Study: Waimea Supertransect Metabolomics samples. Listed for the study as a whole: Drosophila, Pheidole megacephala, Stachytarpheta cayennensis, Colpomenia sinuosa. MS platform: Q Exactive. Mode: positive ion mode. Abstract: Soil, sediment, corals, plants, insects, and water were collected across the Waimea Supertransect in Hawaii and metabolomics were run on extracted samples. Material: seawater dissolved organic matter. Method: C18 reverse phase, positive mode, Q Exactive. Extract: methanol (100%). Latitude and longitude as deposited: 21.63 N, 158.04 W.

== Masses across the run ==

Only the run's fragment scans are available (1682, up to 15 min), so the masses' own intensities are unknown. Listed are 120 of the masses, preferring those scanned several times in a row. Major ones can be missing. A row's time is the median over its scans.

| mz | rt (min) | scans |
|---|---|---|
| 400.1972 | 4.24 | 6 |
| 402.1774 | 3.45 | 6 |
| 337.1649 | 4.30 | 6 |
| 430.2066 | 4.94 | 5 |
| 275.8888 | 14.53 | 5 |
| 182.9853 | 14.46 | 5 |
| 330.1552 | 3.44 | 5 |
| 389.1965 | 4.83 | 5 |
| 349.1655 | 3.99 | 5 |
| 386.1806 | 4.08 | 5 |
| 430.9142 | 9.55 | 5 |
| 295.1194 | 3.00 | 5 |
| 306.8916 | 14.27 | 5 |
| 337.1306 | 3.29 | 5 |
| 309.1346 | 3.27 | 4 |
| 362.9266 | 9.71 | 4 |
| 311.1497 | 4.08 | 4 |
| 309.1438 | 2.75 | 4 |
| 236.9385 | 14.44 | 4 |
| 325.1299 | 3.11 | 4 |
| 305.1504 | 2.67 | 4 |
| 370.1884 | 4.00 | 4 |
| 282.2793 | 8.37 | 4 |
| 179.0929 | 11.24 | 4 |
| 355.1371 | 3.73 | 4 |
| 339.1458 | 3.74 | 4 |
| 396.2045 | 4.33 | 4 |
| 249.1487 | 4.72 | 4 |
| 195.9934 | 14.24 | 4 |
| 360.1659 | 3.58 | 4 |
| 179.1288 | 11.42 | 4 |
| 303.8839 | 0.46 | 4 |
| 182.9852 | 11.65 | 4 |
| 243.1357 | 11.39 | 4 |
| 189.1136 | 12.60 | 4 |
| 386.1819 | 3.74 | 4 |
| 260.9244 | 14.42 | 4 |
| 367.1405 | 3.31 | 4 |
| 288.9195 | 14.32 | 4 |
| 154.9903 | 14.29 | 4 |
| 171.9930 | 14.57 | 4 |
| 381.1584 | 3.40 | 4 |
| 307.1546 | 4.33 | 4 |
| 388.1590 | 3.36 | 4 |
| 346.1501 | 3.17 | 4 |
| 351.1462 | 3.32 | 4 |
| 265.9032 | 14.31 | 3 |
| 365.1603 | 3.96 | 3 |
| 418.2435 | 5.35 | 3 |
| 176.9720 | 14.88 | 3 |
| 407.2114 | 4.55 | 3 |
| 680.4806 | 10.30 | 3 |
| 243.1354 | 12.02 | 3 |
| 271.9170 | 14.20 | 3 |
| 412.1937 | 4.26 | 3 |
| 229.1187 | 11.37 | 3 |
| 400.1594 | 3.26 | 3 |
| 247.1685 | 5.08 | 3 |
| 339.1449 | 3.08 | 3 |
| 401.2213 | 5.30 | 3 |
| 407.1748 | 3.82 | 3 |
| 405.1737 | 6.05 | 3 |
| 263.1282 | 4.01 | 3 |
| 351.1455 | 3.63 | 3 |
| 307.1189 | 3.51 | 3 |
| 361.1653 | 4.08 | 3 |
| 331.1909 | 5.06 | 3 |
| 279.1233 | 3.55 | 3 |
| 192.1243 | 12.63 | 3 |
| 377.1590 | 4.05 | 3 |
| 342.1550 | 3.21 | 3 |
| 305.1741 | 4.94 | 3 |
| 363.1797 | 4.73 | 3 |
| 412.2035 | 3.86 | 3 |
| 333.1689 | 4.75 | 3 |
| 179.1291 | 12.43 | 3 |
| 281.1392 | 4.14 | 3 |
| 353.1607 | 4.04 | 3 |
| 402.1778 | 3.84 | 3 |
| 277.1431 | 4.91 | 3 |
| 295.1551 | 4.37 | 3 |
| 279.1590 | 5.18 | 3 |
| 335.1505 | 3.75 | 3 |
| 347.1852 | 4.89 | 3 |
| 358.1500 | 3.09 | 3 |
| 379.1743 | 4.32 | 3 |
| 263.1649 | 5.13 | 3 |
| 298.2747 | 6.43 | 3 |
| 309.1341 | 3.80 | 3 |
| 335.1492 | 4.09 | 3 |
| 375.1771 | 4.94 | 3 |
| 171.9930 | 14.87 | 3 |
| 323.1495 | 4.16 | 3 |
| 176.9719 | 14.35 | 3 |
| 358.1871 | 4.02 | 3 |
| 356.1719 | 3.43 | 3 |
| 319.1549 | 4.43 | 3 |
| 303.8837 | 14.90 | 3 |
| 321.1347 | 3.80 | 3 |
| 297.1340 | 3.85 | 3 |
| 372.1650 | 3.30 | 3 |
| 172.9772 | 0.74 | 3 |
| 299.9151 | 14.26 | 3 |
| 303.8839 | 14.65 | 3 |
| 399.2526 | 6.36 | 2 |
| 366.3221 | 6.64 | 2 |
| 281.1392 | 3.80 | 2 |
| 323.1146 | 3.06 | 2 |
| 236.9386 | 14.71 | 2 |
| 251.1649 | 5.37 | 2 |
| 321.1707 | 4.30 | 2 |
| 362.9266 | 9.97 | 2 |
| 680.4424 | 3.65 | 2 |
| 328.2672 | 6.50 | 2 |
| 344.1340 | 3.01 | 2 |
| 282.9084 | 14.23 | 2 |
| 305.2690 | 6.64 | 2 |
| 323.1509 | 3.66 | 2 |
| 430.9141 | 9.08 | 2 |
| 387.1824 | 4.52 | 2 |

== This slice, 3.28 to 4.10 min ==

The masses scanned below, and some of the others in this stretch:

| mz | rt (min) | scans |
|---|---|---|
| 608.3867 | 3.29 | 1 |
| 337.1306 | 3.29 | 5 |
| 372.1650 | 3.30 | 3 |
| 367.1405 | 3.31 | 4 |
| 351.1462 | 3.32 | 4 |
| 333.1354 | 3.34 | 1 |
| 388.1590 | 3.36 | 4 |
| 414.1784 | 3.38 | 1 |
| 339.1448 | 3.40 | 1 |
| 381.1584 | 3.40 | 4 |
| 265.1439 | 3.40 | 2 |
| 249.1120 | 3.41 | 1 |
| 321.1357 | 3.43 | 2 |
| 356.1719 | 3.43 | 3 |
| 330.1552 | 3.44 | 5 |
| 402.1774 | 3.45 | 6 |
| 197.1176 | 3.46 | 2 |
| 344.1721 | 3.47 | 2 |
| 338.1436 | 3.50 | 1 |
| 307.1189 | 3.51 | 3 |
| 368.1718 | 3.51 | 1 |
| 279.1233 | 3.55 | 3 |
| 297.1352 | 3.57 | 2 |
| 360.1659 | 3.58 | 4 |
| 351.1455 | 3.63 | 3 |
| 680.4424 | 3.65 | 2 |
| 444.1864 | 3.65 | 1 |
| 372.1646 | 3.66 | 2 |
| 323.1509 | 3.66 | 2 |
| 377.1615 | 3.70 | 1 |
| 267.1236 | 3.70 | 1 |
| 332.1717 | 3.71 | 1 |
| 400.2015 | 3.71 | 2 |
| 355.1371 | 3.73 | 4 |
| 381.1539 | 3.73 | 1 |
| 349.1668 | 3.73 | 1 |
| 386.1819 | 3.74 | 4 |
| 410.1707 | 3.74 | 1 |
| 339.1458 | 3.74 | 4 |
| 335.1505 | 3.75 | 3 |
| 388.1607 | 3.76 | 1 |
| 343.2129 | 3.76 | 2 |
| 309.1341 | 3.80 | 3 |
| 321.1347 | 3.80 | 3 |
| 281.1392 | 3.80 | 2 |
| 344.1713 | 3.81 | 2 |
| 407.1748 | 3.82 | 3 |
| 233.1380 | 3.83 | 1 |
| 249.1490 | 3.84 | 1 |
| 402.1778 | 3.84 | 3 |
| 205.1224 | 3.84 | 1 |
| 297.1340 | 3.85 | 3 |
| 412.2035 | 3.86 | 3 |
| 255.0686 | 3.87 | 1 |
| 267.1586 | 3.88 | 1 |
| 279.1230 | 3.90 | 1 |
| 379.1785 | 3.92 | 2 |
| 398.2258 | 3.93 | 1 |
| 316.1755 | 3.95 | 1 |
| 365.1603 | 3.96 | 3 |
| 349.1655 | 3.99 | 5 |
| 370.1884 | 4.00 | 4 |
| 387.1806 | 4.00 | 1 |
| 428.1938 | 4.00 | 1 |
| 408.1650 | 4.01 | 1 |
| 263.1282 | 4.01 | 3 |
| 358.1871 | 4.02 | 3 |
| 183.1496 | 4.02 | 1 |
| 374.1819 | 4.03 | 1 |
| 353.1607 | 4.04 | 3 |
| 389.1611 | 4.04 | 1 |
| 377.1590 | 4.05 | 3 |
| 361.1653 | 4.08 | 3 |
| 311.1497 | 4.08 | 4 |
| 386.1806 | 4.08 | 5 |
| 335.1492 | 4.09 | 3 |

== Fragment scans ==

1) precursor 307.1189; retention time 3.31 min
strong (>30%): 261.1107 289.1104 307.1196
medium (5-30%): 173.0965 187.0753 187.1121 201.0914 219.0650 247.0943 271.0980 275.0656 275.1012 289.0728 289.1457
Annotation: The ion is C16H19O6+. This scan alone may not settle the call. Confidence 0.93.
Assigned peaks: m/z 173.0965 C12H13O+; m/z 187.0753 C12H11O2+; m/z 187.1121 C13H15O+; m/z 201.0914 C13H13O2+; m/z 219.0650 C12H11O4+; m/z 271.0980 C16H15O4+; m/z 307.1196 C16H19O6+ (precursor)

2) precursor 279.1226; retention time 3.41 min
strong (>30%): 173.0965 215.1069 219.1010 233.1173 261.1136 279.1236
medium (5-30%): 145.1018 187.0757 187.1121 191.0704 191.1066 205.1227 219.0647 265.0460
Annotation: The ion is C15H19O5+. Confidence 1.00.
Assigned peaks: m/z 145.1018 C11H13+; m/z 173.0965 C12H13O+; m/z 187.0757 C12H11O2+; m/z 187.1121 C13H15O+; m/z 191.0704 C11H11O3+; m/z 191.1066 C12H15O2+; m/z 205.1227 C13H17O2+; m/z 215.1069 C14H15O2+; m/z 233.1173 C14H17O3+; m/z 261.1136 C15H17O4+; m/z 279.1236 C15H19O5+ (precursor)

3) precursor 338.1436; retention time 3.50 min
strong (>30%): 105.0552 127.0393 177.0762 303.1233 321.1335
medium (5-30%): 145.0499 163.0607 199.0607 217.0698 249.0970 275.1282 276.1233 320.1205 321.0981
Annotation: Likely formula C13H20O9 ([M+NH4]+, ion C13H24NO9+). Confidence 0.93. Class: Carboxylic acids and derivatives.
Assigned peaks: m/z 105.0552 C4H9O3+; m/z 127.0393 C6H7O3+; m/z 145.0499 C6H9O4+; m/z 163.0607 C6H11O5+; m/z 177.0762 C7H13O5+; m/z 249.0970 C10H17O7+
Ranked candidates for C13H20O9 [M+NH4]+: COC(=O)C(C)OC(=O)C(C)OC(=O)C(C)OC(=O)C(C)O (in silico), p=0.06; COC(C)C(=O)OC(C)C(=O)OC(C)C(=O)OC(C)C(=O)O, p=0.04; CC(O)CC(=O)OC(C)C(=O)OC(C)C(=O)OC(C)C(=O)O, p=0.03; not listed, p=0.87

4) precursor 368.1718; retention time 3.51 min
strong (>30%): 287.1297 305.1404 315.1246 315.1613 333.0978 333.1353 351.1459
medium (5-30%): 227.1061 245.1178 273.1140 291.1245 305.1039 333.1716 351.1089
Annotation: Likely formula C18H22O7 ([M+NH4]+, ion C18H26NO7+). Confidence 0.95.
Assigned peaks: m/z 245.1178 C15H17O3+; m/z 273.1140 C16H17O4+; m/z 287.1297 C17H19O4+; m/z 291.1245 C16H19O5+; m/z 305.1039 C16H17O6+; m/z 305.1404 C17H21O5+; m/z 315.1246 C18H19O5+; m/z 333.1353 C18H21O6+; m/z 351.1459 C18H23O7+

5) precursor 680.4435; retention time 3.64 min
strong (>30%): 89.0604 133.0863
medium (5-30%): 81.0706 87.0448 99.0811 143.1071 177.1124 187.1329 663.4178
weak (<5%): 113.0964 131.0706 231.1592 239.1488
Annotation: [M+NH4]+ of C30H62O15; a weak lead is OCCOCCOCCOCCOCCOCCOCCCCOCCOCCOCCOCCOCCOCCOCCO or something close to it. Confidence 0.52. Class: Organooxygen compounds.
Assigned peaks: m/z 81.0706 C6H9+; m/z 87.0448 C4H7O2+; m/z 89.0604 C4H9O2+; m/z 99.0811 C6H11O+; m/z 131.0706 C6H11O3+; m/z 133.0863 C6H13O3+; m/z 143.1071 C8H15O2+; m/z 177.1124 C8H17O4+; m/z 187.1329 C10H19O3+; m/z 663.4178 C30H63O15+

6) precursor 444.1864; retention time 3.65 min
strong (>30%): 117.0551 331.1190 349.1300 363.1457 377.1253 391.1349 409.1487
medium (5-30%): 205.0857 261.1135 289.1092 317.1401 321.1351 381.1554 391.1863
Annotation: Best ion formula, uncertain: C20H30NO10+. Confidence 0.79.
Assigned peaks: m/z 117.0551 C5H9O3+; m/z 205.0857 C12H13O3+; m/z 261.1135 C15H17O4+; m/z 317.1401 C18H21O5+; m/z 321.1351 C17H21O6+; m/z 331.1190 C18H19O6+; m/z 349.1300 C18H21O7+; m/z 363.1457 C19H23O7+; m/z 377.1253 C19H21O8+; m/z 381.1554 C19H25O8+; m/z 391.1863 C17H29NO9+•; m/z 409.1487 C20H25O9+

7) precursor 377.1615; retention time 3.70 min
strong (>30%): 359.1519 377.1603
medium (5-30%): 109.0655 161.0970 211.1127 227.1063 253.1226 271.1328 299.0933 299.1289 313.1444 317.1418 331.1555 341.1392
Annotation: Best ion formula, uncertain: C20H25O7+. Confidence 0.58.
Assigned peaks: m/z 109.0655 C7H9O+; m/z 161.0970 C11H13O+; m/z 211.1127 C15H15O+; m/z 253.1226 C17H17O2+; m/z 271.1328 C17H19O3+; m/z 299.0933 C17H15O5+; m/z 299.1289 C18H19O4+; m/z 313.1444 C19H21O4+; m/z 331.1555 C19H23O5+; m/z 341.1392 C20H21O5+; m/z 359.1519 C20H23O6+; m/z 377.1603 C20H25O7+ (precursor)
Ranked candidates for C20H24O7 [M+H]+: Shinjudilactone, CC1=CC(=O)C(O)C2(C)C1CC1OC(=O)CC3C(C)C4(O)C(=O)OCC13C42, p=0.14; not listed, p=0.86

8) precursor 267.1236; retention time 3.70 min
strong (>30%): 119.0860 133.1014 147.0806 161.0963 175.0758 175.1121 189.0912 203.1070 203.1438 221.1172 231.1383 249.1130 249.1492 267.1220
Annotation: Precursor loses H2O to 249.1130. Low-mass fragments fit 133.1014 C10H13+, 119.0860 C9H11+. No confident formula. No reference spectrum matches.

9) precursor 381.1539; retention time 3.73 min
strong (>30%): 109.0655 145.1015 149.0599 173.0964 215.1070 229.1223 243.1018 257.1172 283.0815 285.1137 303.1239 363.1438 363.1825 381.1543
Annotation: The ion is C19H25O8+. Confidence 0.91.
Assigned peaks: m/z 109.0655 C7H9O+; m/z 145.1015 C11H13+; m/z 149.0599 C9H9O2+; m/z 173.0964 C12H13O+; m/z 215.1070 C14H15O2+; m/z 229.1223 C15H17O2+; m/z 243.1018 C15H15O3+; m/z 257.1172 C16H17O3+; m/z 283.0815 C13H15O7+; m/z 285.1137 C17H17O4+; m/z 303.1239 C17H19O5+; m/z 363.1438 C19H23O7+; m/z 381.1543 C19H25O8+ (precursor)

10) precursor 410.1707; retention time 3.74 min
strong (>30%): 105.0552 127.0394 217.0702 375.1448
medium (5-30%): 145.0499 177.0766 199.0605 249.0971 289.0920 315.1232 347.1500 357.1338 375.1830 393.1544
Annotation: Low-mass fragments fit 105.0552 C4H9O3+. No confident formula. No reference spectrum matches.

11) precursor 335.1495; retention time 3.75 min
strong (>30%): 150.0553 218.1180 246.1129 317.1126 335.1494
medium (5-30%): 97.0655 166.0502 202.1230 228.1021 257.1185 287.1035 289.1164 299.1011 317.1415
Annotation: Probably not a sample metabolite as such: calcium adduct ion, CaC13H26N3O3Na+. Confidence 0.64.

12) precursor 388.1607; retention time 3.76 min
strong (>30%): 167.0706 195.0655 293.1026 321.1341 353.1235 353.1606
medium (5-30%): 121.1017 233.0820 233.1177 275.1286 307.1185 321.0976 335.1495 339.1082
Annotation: Likely formula C17H22O9 ([M+NH4]+, ion C17H26NO9+). This scan alone may not settle the call. Confidence 0.86.
Assigned peaks: m/z 121.1017 C9H13+; m/z 167.0706 C9H11O3+; m/z 195.0655 C10H11O4+; m/z 233.1177 C14H17O3+; m/z 275.1286 C16H19O4+; m/z 293.1026 C15H17O6+; m/z 307.1185 C16H19O6+; m/z 321.0976 C16H17O7+; m/z 339.1082 C16H19O8+; m/z 353.1235 C17H21O8+

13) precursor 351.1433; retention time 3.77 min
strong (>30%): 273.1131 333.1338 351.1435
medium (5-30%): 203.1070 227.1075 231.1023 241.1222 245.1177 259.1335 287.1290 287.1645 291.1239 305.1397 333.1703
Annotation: Likely formula C18H22O7 ([M+H]+, ion C18H23O7+). Confidence 0.88.
Assigned peaks: m/z 203.1070 C13H15O2+; m/z 227.1075 C15H15O2+; m/z 231.1023 C14H15O3+; m/z 241.1222 C16H17O2+; m/z 245.1177 C15H17O3+; m/z 259.1335 C16H19O3+; m/z 273.1131 C16H17O4+; m/z 287.1290 C17H19O4+; m/z 291.1239 C16H19O5+; m/z 305.1397 C17H21O5+; m/z 333.1338 C18H21O6+; m/z 351.1435 C18H23O7+ (precursor)

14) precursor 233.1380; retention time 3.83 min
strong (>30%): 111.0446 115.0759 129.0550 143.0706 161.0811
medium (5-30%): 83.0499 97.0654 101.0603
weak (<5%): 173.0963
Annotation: Likely formula C11H20O5 ([M+H]+, ion C11H21O5+). Confidence 1.00.
Assigned peaks: m/z 83.0499 C5H7O+; m/z 97.0654 C6H9O+; m/z 101.0603 C5H9O2+; m/z 111.0446 C6H7O2+; m/z 115.0759 C6H11O2+; m/z 129.0550 C6H9O3+; m/z 143.0706 C7H11O3+; m/z 161.0811 C7H13O4+
Ranked candidates for C11H20O5 [M+H]+: 6-O-(4-hydroxybutyl) 1-O-methyl hexanedioate, COC(=O)CCCCC(=O)OCCCCO, p=0.26; 7-(4-hydroxybutoxy)-7-oxoheptanoic acid, O=C(O)CCCCCC(=O)OCCCCO, p=0.16; neopentyl glycol adipate, CC(C)(CO)COC(=O)CCCCC(=O)O, p=0.03; not listed, p=0.55

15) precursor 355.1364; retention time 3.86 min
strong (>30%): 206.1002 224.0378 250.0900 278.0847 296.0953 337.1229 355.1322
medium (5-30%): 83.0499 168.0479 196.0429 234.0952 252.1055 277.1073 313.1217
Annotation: Probably not a sample metabolite as such: calcium adduct ion, CaC15H27N2O3S+. Confidence 0.61.

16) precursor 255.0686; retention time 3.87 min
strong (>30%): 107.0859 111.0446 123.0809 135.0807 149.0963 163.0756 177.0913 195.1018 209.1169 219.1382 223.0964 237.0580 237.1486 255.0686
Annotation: Best ion formula, uncertain: C12H15O4S+. Confidence 0.65.
Assigned peaks: m/z 107.0859 C8H11+; m/z 111.0446 C6H7O2+; m/z 123.0809 C8H11O+; m/z 135.0807 C9H11O+; m/z 149.0963 C10H13O+; m/z 163.0756 C10H11O2+; m/z 177.0913 C11H13O2+; m/z 195.1018 C11H15O3+; m/z 223.0964 C12H15O4+; m/z 237.0580 C12H13O3S+; m/z 255.0686 C12H15O4S+ (precursor)

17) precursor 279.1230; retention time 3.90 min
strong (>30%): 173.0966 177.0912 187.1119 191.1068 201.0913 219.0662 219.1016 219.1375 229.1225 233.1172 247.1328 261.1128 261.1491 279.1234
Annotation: The ion is C15H19O5+. Confidence 1.00.
Assigned peaks: m/z 173.0966 C12H13O+; m/z 177.0912 C11H13O2+; m/z 187.1119 C13H15O+; m/z 191.1068 C12H15O2+; m/z 201.0913 C13H13O2+; m/z 219.0662 C12H11O4+; m/z 219.1016 C13H15O3+; m/z 233.1172 C14H17O3+; m/z 261.1128 C15H17O4+; m/z 279.1234 C15H19O5+ (precursor)

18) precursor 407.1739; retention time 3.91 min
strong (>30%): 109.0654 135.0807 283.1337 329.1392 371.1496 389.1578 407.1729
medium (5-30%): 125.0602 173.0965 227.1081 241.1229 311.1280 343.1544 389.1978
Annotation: Best ion formula, uncertain: C22H23N4O4+. This scan alone may not settle the call. Confidence 0.56.
Assigned peaks: m/z 109.0654 C7H9O+; m/z 125.0602 C7H9O2+; m/z 135.0807 C9H11O+; m/z 173.0965 C12H13O+; m/z 227.1081 C15H15O2+; m/z 241.1229 C16H17O2+; m/z 283.1337 C18H19O3+; m/z 343.1544 C18H21N3O4+•; m/z 407.1729 C22H23N4O4+ (precursor)
Ranked candidates for C22H22N4O4 [M+H]+: CCc1cc(-c2n[nH]c(CCC(=O)O)c2-c2nc3ccccc3n2C)c(O)cc1O, p=0.20; not listed, p=0.80

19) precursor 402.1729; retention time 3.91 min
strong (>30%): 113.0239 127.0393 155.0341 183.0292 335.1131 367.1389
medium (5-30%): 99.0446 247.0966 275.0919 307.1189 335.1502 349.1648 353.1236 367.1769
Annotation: Best ion formula, uncertain: C16H29NNaO9+. This ion alone may not settle the call. Confidence 0.53.
Assigned peaks: m/z 99.0446 C5H7O2+; m/z 113.0239 C5H5O3+; m/z 127.0393 C6H7O3+; m/z 155.0341 C7H7O4+; m/z 183.0292 C8H7O5+; m/z 247.0966 C14H15O4+; m/z 307.1189 C16H19O6+

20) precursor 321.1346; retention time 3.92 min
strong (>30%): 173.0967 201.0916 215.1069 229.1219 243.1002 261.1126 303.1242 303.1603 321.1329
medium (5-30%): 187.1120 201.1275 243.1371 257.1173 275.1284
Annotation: Best ion formula, uncertain: C17H21O6+. This scan alone may not settle the call. Confidence 0.85.
Assigned peaks: m/z 173.0967 C12H13O+; m/z 187.1120 C13H15O+; m/z 201.0916 C13H13O2+; m/z 201.1275 C14H17O+; m/z 215.1069 C14H15O2+; m/z 257.1173 C16H17O3+; m/z 261.1126 C15H17O4+; m/z 275.1284 C16H19O4+; m/z 303.1242 C17H19O5+; m/z 321.1329 C17H21O6+ (precursor)

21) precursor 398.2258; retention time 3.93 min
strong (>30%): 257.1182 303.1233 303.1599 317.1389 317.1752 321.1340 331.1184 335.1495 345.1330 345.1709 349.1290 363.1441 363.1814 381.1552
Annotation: No confident formula. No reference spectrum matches.

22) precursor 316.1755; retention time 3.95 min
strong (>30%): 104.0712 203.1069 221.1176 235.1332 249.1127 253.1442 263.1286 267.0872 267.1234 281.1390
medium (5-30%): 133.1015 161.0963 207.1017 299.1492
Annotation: The ion is C15H26NO6+. Confidence 1.00.
Assigned peaks: m/z 133.1015 C10H13+; m/z 161.0963 C11H13O+; m/z 203.1069 C13H15O2+; m/z 207.1017 C12H15O3+; m/z 221.1176 C13H17O3+; m/z 235.1332 C14H19O3+; m/z 249.1127 C14H17O4+; m/z 253.1442 C14H21O4+; m/z 263.1286 C15H19O4+; m/z 267.1234 C14H19O5+; m/z 281.1390 C15H21O5+; m/z 299.1492 C15H23O6+

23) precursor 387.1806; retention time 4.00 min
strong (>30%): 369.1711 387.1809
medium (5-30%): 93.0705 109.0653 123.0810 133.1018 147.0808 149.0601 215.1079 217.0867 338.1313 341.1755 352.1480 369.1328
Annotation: The ion is C22H27O6+. Confidence 0.98.
Assigned peaks: m/z 93.0705 C7H9+; m/z 109.0653 C7H9O+; m/z 123.0810 C8H11O+; m/z 133.1018 C10H13+; m/z 147.0808 C10H11O+; m/z 149.0601 C9H9O2+; m/z 215.1079 C14H15O2+; m/z 217.0867 C13H13O3+; m/z 341.1755 C21H25O4+; m/z 369.1711 C22H25O5+; m/z 387.1809 C22H27O6+ (precursor)
Ranked candidates for C22H26O6 [M+H]+: C=CC12OC1(C(C)C)C(O)C1OC13C1(C)CCC4=C(COC4=O)C1CC1OC123, p=0.06; CC1=CC(=O)C2CC(=O)C3C(C)(C(O)C(=O)C4(C)CC(=O)C(O)=CC34C)C2C1, p=0.05; C=C(C)C1CCC2=CC(OC2=O)C2(C)CC2C(=O)C=C(C)C(=O)C1OC(C)=O, p=0.05; C=CC1(O)C2(C(C)C)OC2C2OC23C2(C)CCC4=C(COC4=O)C2CC2OC213, p=0.04; not listed, p=0.80

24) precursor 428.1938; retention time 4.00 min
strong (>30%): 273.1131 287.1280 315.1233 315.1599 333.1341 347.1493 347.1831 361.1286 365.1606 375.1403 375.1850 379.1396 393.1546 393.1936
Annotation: Likely metal adduct ion. Confidence 0.69.

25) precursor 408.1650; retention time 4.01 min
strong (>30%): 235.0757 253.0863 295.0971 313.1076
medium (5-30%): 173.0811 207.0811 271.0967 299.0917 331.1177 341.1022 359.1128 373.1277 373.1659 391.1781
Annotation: Likely formula C20H22O8 ([M+NH4]+, ion C20H26NO8+). Much of the strong signal is not assigned to this ion.

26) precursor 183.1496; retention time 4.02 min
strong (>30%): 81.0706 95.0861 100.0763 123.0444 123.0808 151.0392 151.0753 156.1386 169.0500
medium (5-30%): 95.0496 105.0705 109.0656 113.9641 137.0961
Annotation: Likely formula C10H18N2O ([M+H]+, ion C10H19N2O+). This scan alone may not settle the call. Confidence 0.78.
Assigned peaks: m/z 81.0706 C6H9+; m/z 95.0496 C6H7O+; m/z 95.0861 C7H11+; m/z 100.0763 C5H10NO+; m/z 105.0705 C8H9+; m/z 109.0656 C7H9O+; m/z 123.0808 C8H11O+; m/z 137.0961 C9H13O+; m/z 156.1386 C9H18NO+

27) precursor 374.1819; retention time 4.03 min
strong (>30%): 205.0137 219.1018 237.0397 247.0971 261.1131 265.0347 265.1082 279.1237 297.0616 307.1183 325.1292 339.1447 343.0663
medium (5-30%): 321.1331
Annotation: Likely formula C17H24O8 ([M+NH4]+, ion C17H28NO8+). Confidence 0.97.
Assigned peaks: m/z 247.0971 C14H15O4+; m/z 261.1131 C15H17O4+; m/z 265.1082 C14H17O5+; m/z 279.1237 C15H19O5+; m/z 307.1183 C16H19O6+; m/z 321.1331 C17H21O6+; m/z 325.1292 C16H21O7+; m/z 339.1447 C17H23O7+

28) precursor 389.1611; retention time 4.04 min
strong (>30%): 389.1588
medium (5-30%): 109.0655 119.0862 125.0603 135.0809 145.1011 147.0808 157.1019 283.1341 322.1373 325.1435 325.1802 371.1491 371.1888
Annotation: Best ion formula, uncertain: C21H25O7+. Confidence 0.82.
Assigned peaks: m/z 109.0655 C7H9O+; m/z 119.0862 C9H11+; m/z 125.0603 C7H9O2+; m/z 135.0809 C9H11O+; m/z 145.1011 C11H13+; m/z 147.0808 C10H11O+; m/z 157.1019 C12H13+; m/z 283.1341 C18H19O3+; m/z 325.1435 C20H21O4+; m/z 371.1491 C21H23O6+; m/z 389.1588 C21H25O7+ (precursor)

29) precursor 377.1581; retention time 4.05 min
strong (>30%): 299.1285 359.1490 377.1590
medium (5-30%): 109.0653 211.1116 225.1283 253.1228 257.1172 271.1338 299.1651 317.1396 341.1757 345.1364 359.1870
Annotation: The ion is C20H25O7+. This scan alone may not settle the call. Confidence 0.98.
Assigned peaks: m/z 109.0653 C7H9O+; m/z 211.1116 C15H15O+; m/z 225.1283 C16H17O+; m/z 253.1228 C17H17O2+; m/z 257.1172 C16H17O3+; m/z 271.1338 C17H19O3+; m/z 299.1285 C18H19O4+; m/z 299.1651 C19H23O3+; m/z 317.1396 C18H21O5+; m/z 345.1364 C19H21O6+; m/z 359.1490 C20H23O6+; m/z 377.1590 C20H25O7+ (precursor)

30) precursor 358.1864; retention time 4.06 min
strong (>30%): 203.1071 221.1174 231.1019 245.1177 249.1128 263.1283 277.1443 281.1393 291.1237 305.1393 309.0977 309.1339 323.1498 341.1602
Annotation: Likely formula C17H24O7 ([M+NH4]+, ion C17H28NO7+). Confidence 1.00. Class: Prenol lipids.
Assigned peaks: m/z 221.1174 C13H17O3+; m/z 231.1019 C14H15O3+; m/z 245.1177 C15H17O3+; m/z 249.1128 C14H17O4+; m/z 263.1283 C15H19O4+; m/z 277.1443 C16H21O4+; m/z 281.1393 C15H21O5+; m/z 291.1237 C16H19O5+; m/z 305.1393 C17H21O5+; m/z 309.1339 C16H21O6+; m/z 323.1498 C17H23O6+; m/z 341.1602 C17H25O7+

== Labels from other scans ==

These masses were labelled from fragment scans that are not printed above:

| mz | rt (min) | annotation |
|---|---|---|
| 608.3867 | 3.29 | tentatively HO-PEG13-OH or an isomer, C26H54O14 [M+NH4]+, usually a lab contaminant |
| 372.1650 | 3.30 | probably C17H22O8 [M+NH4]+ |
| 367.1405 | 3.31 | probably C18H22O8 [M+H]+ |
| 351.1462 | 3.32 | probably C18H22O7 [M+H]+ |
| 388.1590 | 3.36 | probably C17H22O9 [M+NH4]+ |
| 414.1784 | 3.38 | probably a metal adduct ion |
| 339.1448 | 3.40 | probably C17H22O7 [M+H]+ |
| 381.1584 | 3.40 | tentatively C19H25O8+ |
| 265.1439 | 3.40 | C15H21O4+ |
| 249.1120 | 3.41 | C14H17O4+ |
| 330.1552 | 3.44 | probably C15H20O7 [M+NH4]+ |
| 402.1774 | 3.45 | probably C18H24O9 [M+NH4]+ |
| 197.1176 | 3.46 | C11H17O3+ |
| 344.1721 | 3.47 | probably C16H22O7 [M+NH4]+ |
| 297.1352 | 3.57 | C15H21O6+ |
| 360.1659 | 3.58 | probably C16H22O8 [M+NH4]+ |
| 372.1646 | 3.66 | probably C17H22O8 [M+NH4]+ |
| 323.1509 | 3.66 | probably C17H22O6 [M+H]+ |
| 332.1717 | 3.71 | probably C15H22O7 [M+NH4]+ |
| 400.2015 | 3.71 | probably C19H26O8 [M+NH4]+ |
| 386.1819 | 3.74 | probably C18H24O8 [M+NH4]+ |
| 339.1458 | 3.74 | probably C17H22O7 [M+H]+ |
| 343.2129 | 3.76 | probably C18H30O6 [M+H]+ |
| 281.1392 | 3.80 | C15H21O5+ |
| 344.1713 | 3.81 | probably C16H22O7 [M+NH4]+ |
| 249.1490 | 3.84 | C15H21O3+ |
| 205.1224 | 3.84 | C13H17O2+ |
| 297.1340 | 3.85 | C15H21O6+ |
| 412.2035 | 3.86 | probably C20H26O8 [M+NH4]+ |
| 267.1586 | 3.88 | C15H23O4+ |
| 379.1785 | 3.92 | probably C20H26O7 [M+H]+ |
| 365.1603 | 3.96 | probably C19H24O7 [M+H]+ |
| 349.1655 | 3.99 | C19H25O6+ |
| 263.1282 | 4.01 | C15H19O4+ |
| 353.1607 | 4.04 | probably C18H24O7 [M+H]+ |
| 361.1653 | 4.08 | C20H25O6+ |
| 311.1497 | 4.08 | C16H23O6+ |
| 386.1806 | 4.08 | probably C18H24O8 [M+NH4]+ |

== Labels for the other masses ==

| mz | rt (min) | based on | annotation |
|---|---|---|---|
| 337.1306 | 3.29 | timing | probably [M+H-H2O]+ of the molecule that gives 372.1650 (C17H22O8) |
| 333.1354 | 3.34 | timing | probably [M+H-H2O]+ of the molecule that gives 351.1462 (C18H22O7) |
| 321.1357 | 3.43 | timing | probably [M+H-H2O]+ of the molecule that gives 339.1448 (C17H22O7) |
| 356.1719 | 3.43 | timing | probably [M+NH4]+ of the molecule that gives 339.1448 (C17H22O7) |
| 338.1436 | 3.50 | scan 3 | probably C13H20O9 [M+NH4]+ |
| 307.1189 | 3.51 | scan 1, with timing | probably [M+H-2H2O]+ of the molecule that gives 360.1659 (C16H22O8) |
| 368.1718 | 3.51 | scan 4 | probably C18H22O7 [M+NH4]+ |
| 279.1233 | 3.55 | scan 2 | C15H19O5+ |
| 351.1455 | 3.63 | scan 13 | probably C18H22O7 [M+H]+ |
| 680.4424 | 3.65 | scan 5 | tentatively OCCOCCOCCOCCOCCOCCOCCCCOCCOCCOCCOCCOCCOCCOCCO or an isomer, C30H62O15 [M+NH4]+, usually a lab contaminant |
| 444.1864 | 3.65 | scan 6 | tentatively C20H30NO10+ |
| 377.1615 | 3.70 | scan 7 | tentatively C20H25O7+ |
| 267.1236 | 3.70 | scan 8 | no label |
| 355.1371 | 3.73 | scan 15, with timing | probably [M+H]+ of the molecule that gives 372.1646 (C17H22O8) |
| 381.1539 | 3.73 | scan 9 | C19H25O8+ |
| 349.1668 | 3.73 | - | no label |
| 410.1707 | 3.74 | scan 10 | no label |
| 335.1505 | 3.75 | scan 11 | probably a calcium adduct ion |
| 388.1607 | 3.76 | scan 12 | probably C17H22O9 [M+NH4]+ |
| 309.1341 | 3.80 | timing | probably [M+H-H2O]+ of the molecule that gives 344.1713 (C16H22O7) |
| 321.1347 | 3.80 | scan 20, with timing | probably [M+H-H2O]+ of the molecule that gives 339.1458 (C17H22O7) |
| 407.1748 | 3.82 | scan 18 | tentatively C22H23N4O4+ |
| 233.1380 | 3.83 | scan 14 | probably C11H20O5 [M+H]+ |
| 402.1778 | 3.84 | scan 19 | tentatively C16H29NNaO9+ |
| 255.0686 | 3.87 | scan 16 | tentatively C12H15O4S+ |
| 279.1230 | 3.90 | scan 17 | C15H19O5+ |
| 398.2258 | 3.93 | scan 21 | no label |
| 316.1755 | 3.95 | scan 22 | C15H26NO6+ |
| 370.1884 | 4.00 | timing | probably [M+NH4]+ of the molecule that gives 353.1607 (C18H24O7) |
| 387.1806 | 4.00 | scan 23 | C22H27O6+ |
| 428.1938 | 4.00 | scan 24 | probably a metal adduct ion |
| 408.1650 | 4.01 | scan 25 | probably C20H22O8 [M+NH4]+ (the spectrum may be mixed) |
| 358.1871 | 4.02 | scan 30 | probably C17H24O7 [M+NH4]+ |
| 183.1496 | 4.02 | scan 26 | probably C10H18N2O [M+H]+ |
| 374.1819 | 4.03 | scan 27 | probably C17H24O8 [M+NH4]+ |
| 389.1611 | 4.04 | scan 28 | tentatively C21H25O7+ |
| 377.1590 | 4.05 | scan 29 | probably C20H25O7+ |
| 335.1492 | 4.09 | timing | probably [M+H-H2O]+ of the molecule that gives 353.1607 (C18H24O7) |

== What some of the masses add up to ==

- At 3.30 min, 2 masses probably come from one molecule, C17H22O8: 372.1650 [M+NH4]+ and 337.1306 [M+H-H2O]+.
- At 3.32 min, 2 masses probably come from one molecule, C18H22O7: 351.1462 [M+H]+ and 333.1354 [M+H-H2O]+.
- At 3.40 min, 3 masses probably come from one molecule, C17H22O7: 339.1448 [M+H]+, 356.1719 [M+NH4]+ and 321.1357 [M+H-H2O]+.
- At 3.58 min, 2 masses probably come from one molecule, C16H22O8: 360.1659 [M+NH4]+ and 307.1189 [M+H-2H2O]+.
- At 3.66 min, 2 masses probably come from one molecule, C17H22O8: 372.1646 [M+NH4]+ and 355.1371 [M+H]+.
- At 3.74 min, 2 masses probably come from one molecule, C17H22O7: 339.1458 [M+H]+ and 321.1347 [M+H-H2O]+.
- At 3.81 min, 2 masses probably come from one molecule, C16H22O7: 344.1713 [M+NH4]+ and 309.1341 [M+H-H2O]+.
- At 4.04 min, 3 masses probably come from one molecule, C18H24O7: 353.1607 [M+H]+, 370.1884 [M+NH4]+ and 335.1492 [M+H-H2O]+.